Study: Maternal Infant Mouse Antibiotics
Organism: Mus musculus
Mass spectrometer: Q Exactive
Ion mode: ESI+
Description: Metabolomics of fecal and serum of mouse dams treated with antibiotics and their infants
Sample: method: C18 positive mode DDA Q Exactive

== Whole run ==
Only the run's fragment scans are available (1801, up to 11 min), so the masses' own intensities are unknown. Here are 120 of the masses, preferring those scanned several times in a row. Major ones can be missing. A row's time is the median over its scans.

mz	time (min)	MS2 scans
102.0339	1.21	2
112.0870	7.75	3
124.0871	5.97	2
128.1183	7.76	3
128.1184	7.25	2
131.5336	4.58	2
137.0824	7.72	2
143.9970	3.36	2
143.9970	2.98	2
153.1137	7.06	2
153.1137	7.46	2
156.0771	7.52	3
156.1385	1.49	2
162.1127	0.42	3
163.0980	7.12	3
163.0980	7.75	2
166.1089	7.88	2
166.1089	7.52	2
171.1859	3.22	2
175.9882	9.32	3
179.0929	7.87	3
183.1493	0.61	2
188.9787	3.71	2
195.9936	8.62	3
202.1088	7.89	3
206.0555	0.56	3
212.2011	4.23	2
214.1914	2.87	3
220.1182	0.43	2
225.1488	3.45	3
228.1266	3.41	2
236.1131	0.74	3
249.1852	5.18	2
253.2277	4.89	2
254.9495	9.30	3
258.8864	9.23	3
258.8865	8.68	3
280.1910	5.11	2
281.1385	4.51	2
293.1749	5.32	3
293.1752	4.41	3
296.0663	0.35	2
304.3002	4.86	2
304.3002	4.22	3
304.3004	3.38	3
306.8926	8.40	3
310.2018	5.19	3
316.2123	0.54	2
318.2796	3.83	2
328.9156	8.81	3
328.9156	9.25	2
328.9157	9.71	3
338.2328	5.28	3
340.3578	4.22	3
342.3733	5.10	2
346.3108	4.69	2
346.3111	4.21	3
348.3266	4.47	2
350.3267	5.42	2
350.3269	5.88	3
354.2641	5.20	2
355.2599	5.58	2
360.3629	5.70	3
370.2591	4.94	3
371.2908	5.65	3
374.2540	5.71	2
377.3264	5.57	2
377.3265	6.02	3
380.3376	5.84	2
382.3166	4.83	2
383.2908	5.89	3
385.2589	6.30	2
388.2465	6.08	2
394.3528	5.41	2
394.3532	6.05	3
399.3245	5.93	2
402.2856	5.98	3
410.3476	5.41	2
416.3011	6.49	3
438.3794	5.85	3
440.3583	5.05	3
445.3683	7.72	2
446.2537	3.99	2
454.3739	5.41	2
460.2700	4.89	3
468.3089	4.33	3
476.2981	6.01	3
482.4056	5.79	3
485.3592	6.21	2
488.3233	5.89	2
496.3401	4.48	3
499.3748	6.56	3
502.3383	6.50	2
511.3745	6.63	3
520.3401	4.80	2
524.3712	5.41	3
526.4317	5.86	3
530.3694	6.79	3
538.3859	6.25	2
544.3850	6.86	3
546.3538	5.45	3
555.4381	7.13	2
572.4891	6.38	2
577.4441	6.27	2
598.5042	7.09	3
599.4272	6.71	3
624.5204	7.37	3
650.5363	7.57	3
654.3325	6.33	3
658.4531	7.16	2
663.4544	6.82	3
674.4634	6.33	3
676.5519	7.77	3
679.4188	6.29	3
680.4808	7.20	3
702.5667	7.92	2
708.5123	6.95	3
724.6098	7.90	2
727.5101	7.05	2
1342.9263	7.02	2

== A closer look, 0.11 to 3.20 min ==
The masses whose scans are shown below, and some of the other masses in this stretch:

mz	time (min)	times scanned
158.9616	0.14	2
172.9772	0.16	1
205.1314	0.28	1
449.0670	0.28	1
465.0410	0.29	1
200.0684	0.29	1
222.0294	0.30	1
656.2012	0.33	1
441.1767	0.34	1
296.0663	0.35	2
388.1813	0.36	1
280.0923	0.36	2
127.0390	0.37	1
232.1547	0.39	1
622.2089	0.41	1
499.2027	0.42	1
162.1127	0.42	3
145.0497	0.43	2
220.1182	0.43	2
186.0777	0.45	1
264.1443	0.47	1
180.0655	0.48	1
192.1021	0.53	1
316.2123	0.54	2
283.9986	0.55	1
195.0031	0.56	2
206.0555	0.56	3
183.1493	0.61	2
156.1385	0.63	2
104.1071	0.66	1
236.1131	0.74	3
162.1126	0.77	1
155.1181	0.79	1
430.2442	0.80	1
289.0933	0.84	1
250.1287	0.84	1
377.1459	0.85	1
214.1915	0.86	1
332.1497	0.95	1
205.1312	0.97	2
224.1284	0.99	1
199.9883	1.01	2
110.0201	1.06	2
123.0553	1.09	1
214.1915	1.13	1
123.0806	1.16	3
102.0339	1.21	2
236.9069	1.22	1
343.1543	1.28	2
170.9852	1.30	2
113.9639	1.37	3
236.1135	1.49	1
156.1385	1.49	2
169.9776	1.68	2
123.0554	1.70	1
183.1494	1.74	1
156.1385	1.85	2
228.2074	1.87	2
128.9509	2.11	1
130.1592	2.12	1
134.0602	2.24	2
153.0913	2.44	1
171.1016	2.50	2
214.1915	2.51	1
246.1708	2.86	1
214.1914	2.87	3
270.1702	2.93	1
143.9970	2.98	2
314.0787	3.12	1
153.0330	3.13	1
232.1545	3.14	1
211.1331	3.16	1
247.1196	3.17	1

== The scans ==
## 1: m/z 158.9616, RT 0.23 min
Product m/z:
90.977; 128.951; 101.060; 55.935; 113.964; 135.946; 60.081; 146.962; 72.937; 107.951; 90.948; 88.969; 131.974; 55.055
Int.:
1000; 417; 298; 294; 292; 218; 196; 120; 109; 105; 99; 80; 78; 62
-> Likely salt cluster ion.

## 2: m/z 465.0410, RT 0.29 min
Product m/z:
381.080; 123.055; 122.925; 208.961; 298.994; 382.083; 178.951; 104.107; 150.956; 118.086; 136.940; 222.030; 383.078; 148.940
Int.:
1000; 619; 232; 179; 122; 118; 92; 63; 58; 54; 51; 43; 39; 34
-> Fragments with one fitting formula: 123.055 C6H7N2O+, 118.086 C5H12NO2+, 104.107 C5H14NO+. No formula scored well. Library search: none.

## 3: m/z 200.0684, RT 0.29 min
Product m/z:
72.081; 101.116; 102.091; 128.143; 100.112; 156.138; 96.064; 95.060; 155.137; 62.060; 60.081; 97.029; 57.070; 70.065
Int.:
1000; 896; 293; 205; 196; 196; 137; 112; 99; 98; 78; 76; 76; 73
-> Composition C7H15KNO3+; not identified further. This ion alone may not settle the call. Much of the strong signal is not assigned to this ion.

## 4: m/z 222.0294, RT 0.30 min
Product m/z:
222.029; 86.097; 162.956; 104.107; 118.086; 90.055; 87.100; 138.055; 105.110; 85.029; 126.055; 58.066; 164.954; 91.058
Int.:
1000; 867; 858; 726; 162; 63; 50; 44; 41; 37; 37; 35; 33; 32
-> Ion C5H14KNO4P+, likely [M+K]+ of C5H14NO4P; structure open.
Annotated peaks:
  58.066: C3H8N+
  86.097: C5H12N+
  104.107: C5H14NO+
  162.956: C2H5KO4P+ (C3H9N lost)
  222.029: precursor
Structure candidates for C5H14NO4P [M+K]+, most likely first:
  Phosphocholine, C[N+](C)(C)CCOP(=O)([O-])O: 0.28
  other: 0.72

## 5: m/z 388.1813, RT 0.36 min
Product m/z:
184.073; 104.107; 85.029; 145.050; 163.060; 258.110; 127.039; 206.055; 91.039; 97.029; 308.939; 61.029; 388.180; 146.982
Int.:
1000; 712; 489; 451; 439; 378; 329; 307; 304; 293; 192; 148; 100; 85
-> Fragments with one fitting formula: 163.060 C6H11O5+, 145.050 C6H9O4+, 127.039 C6H7O3+, 104.107 C5H14NO+, 97.029 C5H5O2+, 91.039 C3H7O3+, 85.029 C4H5O2+, 61.029 C2H5O2+. Commonly read as 163.060 (hexose oxonium), 104.107 (choline), though other structures fit. No formula scored well. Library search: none.

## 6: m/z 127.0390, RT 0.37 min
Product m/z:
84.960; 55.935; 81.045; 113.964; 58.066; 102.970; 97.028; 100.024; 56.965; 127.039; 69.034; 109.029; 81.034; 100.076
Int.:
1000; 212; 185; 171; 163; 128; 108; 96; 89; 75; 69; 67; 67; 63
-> Best ion formula, uncertain: C6H7O3+. This scan alone may not settle the call. Much of the strong signal is not assigned to this ion.

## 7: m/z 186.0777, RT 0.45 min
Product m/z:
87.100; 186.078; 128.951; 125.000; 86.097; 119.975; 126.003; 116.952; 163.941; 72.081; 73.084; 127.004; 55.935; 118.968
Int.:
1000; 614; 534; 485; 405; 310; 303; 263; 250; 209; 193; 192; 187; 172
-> Neutral losses: C3H9N to 127.004. Fragments with one fitting formula: 72.081 C4H10N+. No formula scored well. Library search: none.

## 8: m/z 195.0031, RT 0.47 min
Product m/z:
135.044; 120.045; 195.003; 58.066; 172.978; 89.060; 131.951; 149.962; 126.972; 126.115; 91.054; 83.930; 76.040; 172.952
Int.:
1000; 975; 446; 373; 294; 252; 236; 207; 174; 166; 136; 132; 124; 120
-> Best ion formula, uncertain: C3H9NaO6P+. The call may need more than this one scan. Much of the strong signal is not assigned to this ion.

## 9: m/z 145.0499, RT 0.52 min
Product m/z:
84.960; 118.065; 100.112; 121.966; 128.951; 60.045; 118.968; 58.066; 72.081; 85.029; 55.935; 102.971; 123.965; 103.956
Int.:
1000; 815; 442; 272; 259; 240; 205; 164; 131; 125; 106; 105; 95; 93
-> Composition C6H9O4+; not identified further. This scan alone may not settle the call. Much of the strong signal is not assigned to this ion.

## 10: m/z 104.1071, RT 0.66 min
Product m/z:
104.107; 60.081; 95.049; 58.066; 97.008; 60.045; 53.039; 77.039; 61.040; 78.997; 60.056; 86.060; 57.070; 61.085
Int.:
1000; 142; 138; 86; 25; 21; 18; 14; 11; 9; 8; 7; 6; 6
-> [M]+ of C5H14NO; best candidate, uncertain: Choline, C[N+](C)(C)CCO. Likely class: Organonitrogen compounds.
Annotated peaks:
  53.039: C4H5+
  57.070: C4H9+ (CH5NO lost)
  58.066: C3H8N+ (C2H6O lost)
  60.045: C2H6NO+ (C3H8 lost)
  60.081: C3H10N+ (C2H4O lost)
  104.107: precursor
Structure candidates for C5H14NO [M]+, most likely first:
  Choline, C[N+](C)(C)CCO: 0.70
  other: 0.30

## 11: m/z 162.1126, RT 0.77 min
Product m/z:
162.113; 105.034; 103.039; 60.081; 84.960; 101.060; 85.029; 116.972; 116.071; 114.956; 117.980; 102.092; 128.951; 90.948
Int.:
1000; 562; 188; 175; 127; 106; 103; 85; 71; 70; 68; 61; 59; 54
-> Composition C7H16NO3+; not identified further. This scan alone may not settle the call.

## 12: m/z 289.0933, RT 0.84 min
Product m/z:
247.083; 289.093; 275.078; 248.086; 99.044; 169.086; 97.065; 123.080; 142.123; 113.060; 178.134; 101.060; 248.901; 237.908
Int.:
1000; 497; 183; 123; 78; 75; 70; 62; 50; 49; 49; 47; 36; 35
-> Neutral losses: C2H2O to 247.083. Fragments with one fitting formula: 142.123 C8H16NO+, 123.080 C8H11O+, 99.044 C5H7O2+, 97.065 C6H9O+. Tentative formulas, best first: C13H13N4O4+ 0.26. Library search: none.

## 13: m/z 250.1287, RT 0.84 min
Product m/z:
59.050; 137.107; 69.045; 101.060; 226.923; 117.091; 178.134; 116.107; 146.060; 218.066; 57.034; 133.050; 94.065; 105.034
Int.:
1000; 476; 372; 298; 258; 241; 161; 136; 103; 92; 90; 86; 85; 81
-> Best ion formula, uncertain: C10H20NO6+. This scan alone may not settle the call.
Annotated peaks:
  57.034: C3H5O+
  59.050: C3H7O+
  94.065: C6H8N+
  101.060: C5H9O2+
  105.034: C7H5O+
  116.107: C6H14NO+
  117.091: C6H13O2+
  133.050: C5H9O4+
  146.060: C9H8NO+

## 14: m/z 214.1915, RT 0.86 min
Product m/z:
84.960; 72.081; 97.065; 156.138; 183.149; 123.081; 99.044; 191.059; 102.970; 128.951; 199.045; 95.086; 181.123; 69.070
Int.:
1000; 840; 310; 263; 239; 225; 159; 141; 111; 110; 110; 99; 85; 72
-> Neutral losses: CH5N to 183.149. Fragments with one fitting formula: 156.138 C9H18NO+, 97.065 C6H9O+, 95.086 C7H11+, 72.081 C4H10N+, 69.070 C5H9+. No formula scored well. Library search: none.

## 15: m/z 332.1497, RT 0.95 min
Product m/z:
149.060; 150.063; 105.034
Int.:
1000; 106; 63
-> Likely Diethylene glycol dibenzoate, O=C(OCCOCCOC(=O)c1ccccc1)c1ccccc1 or a close isomer (C18H18O5, [M+NH4]+). Likely class: Benzene and substituted derivatives.
Annotated peaks:
  105.034: C7H5O+
  149.060: C9H9O2+
Structure candidates for C18H18O5 [M+NH4]+, most likely first:
  Diethylene glycol dibenzoate, O=C(OCCOCCOC(=O)c1ccccc1)c1ccccc1: 0.49
  other: 0.51

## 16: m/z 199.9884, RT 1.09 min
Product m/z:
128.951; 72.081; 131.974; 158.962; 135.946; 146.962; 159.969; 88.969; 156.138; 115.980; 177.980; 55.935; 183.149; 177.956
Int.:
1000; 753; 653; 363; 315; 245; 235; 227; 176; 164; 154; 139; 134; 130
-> Likely inorganic or metal-containing ion.

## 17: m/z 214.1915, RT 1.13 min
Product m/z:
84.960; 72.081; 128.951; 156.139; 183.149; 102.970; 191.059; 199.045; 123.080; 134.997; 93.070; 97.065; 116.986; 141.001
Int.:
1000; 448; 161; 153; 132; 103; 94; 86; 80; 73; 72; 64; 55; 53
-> Neutral losses: CH5N to 183.149. Fragments with one fitting formula: 156.139 C9H18NO+, 97.065 C6H9O+, 72.081 C4H10N+. No formula scored well. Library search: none.

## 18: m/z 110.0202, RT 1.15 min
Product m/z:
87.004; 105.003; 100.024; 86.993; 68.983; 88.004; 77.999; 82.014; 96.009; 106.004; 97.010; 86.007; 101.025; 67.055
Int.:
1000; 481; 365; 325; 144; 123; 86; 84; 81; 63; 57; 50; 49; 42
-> Likely inorganic or metal-containing ion.

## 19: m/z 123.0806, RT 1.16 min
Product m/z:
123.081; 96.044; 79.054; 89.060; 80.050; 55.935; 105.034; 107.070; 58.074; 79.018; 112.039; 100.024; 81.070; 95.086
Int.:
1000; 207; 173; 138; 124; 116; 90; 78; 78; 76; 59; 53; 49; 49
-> Ion C8H11O+, likely [M+H]+ of C8H10O; structure open.

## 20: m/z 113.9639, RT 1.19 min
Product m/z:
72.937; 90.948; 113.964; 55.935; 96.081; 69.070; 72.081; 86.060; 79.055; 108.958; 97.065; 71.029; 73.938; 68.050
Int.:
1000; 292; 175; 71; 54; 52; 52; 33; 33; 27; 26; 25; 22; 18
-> Probably not a sample metabolite as such: iron adduct ion, FeC2H4NO+.

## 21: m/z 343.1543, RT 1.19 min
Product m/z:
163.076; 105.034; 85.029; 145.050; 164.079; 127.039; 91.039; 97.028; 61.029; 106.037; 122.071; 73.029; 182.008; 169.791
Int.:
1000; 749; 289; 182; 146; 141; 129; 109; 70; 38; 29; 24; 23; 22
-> Likely Di(propylene glycol) dibenzoate, CC(COCC(C)OC(=O)c1ccccc1)OC(=O)c1ccccc1 or a close isomer (C20H22O5, [M+H]+). Likely class: Benzene and substituted derivatives.
Annotated peaks:
  61.029: C2H5O2+
  85.029: C4H5O2+
  91.039: C3H7O3+
  97.028: C5H5O2+
  105.034: C7H5O+
  127.039: C6H7O3+
  145.050: C6H9O4+
  163.076: C10H11O2+
Structure candidates for C20H22O5 [M+H]+, most likely first:
  Di(propylene glycol) dibenzoate, CC(COCC(C)OC(=O)c1ccccc1)OC(=O)c1ccccc1: 0.36
  2-(2-benzoyloxypropoxy)propyl benzoate, CC(COC(=O)c1ccccc1)OCC(C)OC(=O)c1ccccc1: 0.18
  2-(1-benzoyloxypropan-2-yloxy)propyl benzoate, CC(COC(=O)c1ccccc1)OC(C)COC(=O)c1ccccc1: 0.06
  3-(3-benzoyloxypropoxy)propyl benzoate, O=C(OCCCOCCCOC(=O)c1ccccc1)c1ccccc1: 0.05
  other: 0.35

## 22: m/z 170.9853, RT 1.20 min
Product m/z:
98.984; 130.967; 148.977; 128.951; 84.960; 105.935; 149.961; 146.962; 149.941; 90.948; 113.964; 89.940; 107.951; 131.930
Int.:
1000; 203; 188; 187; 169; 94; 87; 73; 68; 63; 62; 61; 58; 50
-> Likely inorganic or metal-containing ion.

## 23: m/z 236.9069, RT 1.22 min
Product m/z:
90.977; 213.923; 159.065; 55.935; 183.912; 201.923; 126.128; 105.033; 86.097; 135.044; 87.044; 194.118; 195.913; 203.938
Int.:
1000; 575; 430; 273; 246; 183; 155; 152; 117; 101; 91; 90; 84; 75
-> Likely inorganic or metal-containing ion.

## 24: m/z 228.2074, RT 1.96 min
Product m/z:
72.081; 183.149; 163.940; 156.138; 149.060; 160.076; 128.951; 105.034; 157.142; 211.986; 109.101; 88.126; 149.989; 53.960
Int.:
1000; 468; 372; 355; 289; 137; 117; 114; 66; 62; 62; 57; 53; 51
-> Best ion formula, uncertain: C12H26N3O+. This ion alone may not settle the call.
Annotated peaks:
  72.081: C4H10N+
  105.034: C7H5O+
  109.101: C8H13+
  156.138: C9H18NO+ (C3H8N2 lost)
  183.149: C10H19N2O+ (C2H7N lost)

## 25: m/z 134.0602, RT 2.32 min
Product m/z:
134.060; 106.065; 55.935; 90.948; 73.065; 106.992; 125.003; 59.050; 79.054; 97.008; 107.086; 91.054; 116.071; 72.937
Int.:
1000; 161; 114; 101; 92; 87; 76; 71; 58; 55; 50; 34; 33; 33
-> Composition C8H8NO+; not identified further.

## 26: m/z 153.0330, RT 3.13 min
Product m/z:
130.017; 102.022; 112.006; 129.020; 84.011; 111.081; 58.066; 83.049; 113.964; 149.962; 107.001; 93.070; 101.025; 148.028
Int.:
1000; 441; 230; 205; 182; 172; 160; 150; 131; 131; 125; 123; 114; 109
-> Fragments with one fitting formula: 58.066 C3H8N+. No formula scored well. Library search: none.

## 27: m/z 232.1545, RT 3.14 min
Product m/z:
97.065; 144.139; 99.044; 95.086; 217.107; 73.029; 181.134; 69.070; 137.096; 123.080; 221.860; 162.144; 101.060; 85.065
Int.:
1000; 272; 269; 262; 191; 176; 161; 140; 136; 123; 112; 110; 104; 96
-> Composition C11H22NO4+; not identified further.
Annotated peaks:
  69.070: C5H9+
  73.029: C3H5O2+
  85.065: C5H9O+
  95.086: C7H11+
  97.065: C6H9O+
  99.044: C5H7O2+
  101.060: C5H9O2+
  123.080: C8H11O+
  137.096: C9H13O+

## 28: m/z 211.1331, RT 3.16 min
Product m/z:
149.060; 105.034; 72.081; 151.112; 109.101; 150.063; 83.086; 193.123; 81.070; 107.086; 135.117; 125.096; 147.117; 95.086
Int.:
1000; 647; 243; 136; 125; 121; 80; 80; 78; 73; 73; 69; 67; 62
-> Composition C12H19O3+; not identified further.
Annotated peaks:
  81.070: C6H9+
  83.086: C6H11+
  95.086: C7H11+
  105.034: C7H5O+
  107.086: C8H11+
  109.101: C8H13+
  125.096: C8H13O+ (C4H6O2 lost)
  135.117: C10H15+ (C2H4O3 lost)
  147.117: C11H15+ (CH2O2 + H2O lost)
  149.060: C9H9O2+
  151.112: C10H15O+ (C2H4O2 lost)
  193.123: C12H17O2+ (H2O lost)

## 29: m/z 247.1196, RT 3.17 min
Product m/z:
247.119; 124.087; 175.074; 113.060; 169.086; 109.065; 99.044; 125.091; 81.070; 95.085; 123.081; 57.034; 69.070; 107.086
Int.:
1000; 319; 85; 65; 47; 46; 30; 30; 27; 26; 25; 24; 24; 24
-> Fragments with one fitting formula: 124.087 C6H10N3+, 123.081 C8H11O+, 113.060 C6H9O2+, 109.065 C7H9O+, 107.086 C8H11+, 99.044 C5H7O2+, 95.085 C7H11+, 81.070 C6H9+, 69.070 C5H9+, 57.034 C3H5O+. Tentative formulas, best first: C12H15N4O2+ 0.15. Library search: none.

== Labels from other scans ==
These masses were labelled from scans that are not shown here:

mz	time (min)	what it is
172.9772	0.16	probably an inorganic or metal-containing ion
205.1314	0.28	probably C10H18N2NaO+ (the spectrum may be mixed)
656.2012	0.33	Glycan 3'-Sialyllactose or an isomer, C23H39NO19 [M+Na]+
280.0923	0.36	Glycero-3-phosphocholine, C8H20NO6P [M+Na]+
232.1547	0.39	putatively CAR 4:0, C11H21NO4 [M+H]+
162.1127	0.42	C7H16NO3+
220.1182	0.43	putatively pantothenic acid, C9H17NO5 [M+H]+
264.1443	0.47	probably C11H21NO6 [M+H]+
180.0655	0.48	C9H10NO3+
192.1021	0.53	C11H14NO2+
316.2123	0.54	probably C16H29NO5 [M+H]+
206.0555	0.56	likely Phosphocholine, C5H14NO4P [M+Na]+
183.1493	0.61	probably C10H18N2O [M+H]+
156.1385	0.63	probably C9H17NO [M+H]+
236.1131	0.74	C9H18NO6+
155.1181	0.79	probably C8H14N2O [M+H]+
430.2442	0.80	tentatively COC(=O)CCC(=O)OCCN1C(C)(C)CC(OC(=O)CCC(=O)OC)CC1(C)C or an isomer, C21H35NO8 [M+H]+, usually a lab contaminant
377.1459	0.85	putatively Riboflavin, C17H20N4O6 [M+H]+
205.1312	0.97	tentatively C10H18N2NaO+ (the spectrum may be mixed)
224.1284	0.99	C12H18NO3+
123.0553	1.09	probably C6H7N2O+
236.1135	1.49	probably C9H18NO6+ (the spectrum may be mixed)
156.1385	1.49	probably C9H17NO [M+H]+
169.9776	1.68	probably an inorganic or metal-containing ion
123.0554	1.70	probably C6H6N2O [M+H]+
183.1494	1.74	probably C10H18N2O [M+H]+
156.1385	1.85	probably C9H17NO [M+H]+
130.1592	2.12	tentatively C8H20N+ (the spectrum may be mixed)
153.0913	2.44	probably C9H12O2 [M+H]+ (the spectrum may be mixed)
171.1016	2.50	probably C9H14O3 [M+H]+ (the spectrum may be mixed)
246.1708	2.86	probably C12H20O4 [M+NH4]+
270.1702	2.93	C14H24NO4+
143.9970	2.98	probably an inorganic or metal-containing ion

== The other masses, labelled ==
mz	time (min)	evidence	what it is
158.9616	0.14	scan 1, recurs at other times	probably a salt cluster ion (perhaps background, or a peak's tail)
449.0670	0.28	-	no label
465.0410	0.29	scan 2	no label
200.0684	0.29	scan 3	probably C7H15KNO3+ (the spectrum may be mixed)
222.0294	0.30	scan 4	probably C5H14NO4P [M+K]+
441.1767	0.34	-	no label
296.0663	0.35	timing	probably [M+K]+ of the molecule that gives 280.0923 (Glycero-3-phosphocholine)
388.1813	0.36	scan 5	no label
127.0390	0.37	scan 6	tentatively C6H7O3+ (the spectrum may be mixed)
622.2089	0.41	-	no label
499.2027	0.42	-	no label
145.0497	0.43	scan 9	probably C6H9O4+ (the spectrum may be mixed)
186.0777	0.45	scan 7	no label
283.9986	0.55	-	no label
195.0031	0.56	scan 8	tentatively C3H9NaO6P+ (the spectrum may be mixed)
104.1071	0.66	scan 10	tentatively Choline, C5H14NO [M]+
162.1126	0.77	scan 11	probably C7H16NO3+
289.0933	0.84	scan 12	no label
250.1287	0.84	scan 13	tentatively C10H20NO6+
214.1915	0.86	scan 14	no label
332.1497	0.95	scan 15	likely Diethylene glycol dibenzoate or an isomer, C18H18O5 [M+NH4]+, usually a lab contaminant
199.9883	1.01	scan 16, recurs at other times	probably an inorganic or metal-containing ion (perhaps background, or a peak's tail)
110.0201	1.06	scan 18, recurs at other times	probably an inorganic or metal-containing ion (perhaps background, or a peak's tail)
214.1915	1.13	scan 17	no label
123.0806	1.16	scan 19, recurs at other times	probably C8H10O [M+H]+ (perhaps background, or a peak's tail)
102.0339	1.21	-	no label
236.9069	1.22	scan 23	probably an inorganic or metal-containing ion
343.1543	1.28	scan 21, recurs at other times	likely Di(propylene glycol) dibenzoate or an isomer, C20H22O5 [M+H]+, usually a lab contaminant (perhaps background, or a peak's tail)
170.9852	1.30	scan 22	probably an inorganic or metal-containing ion
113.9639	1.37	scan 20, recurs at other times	probably an iron adduct ion (perhaps background, or a peak's tail)
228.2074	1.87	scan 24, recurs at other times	tentatively C12H26N3O+ (perhaps background, or a peak's tail)
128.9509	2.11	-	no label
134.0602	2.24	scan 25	probably C8H8NO+
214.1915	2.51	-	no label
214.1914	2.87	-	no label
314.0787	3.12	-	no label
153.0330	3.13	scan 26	no label
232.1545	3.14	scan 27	C11H22NO4+
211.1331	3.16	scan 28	C12H19O3+
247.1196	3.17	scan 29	no label

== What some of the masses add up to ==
- At 0.36 min, 2 masses probably come from one molecule, Glycero-3-phosphocholine (C8H20NO6P): 280.0923 [M+Na]+ and 296.0663 [M+K]+.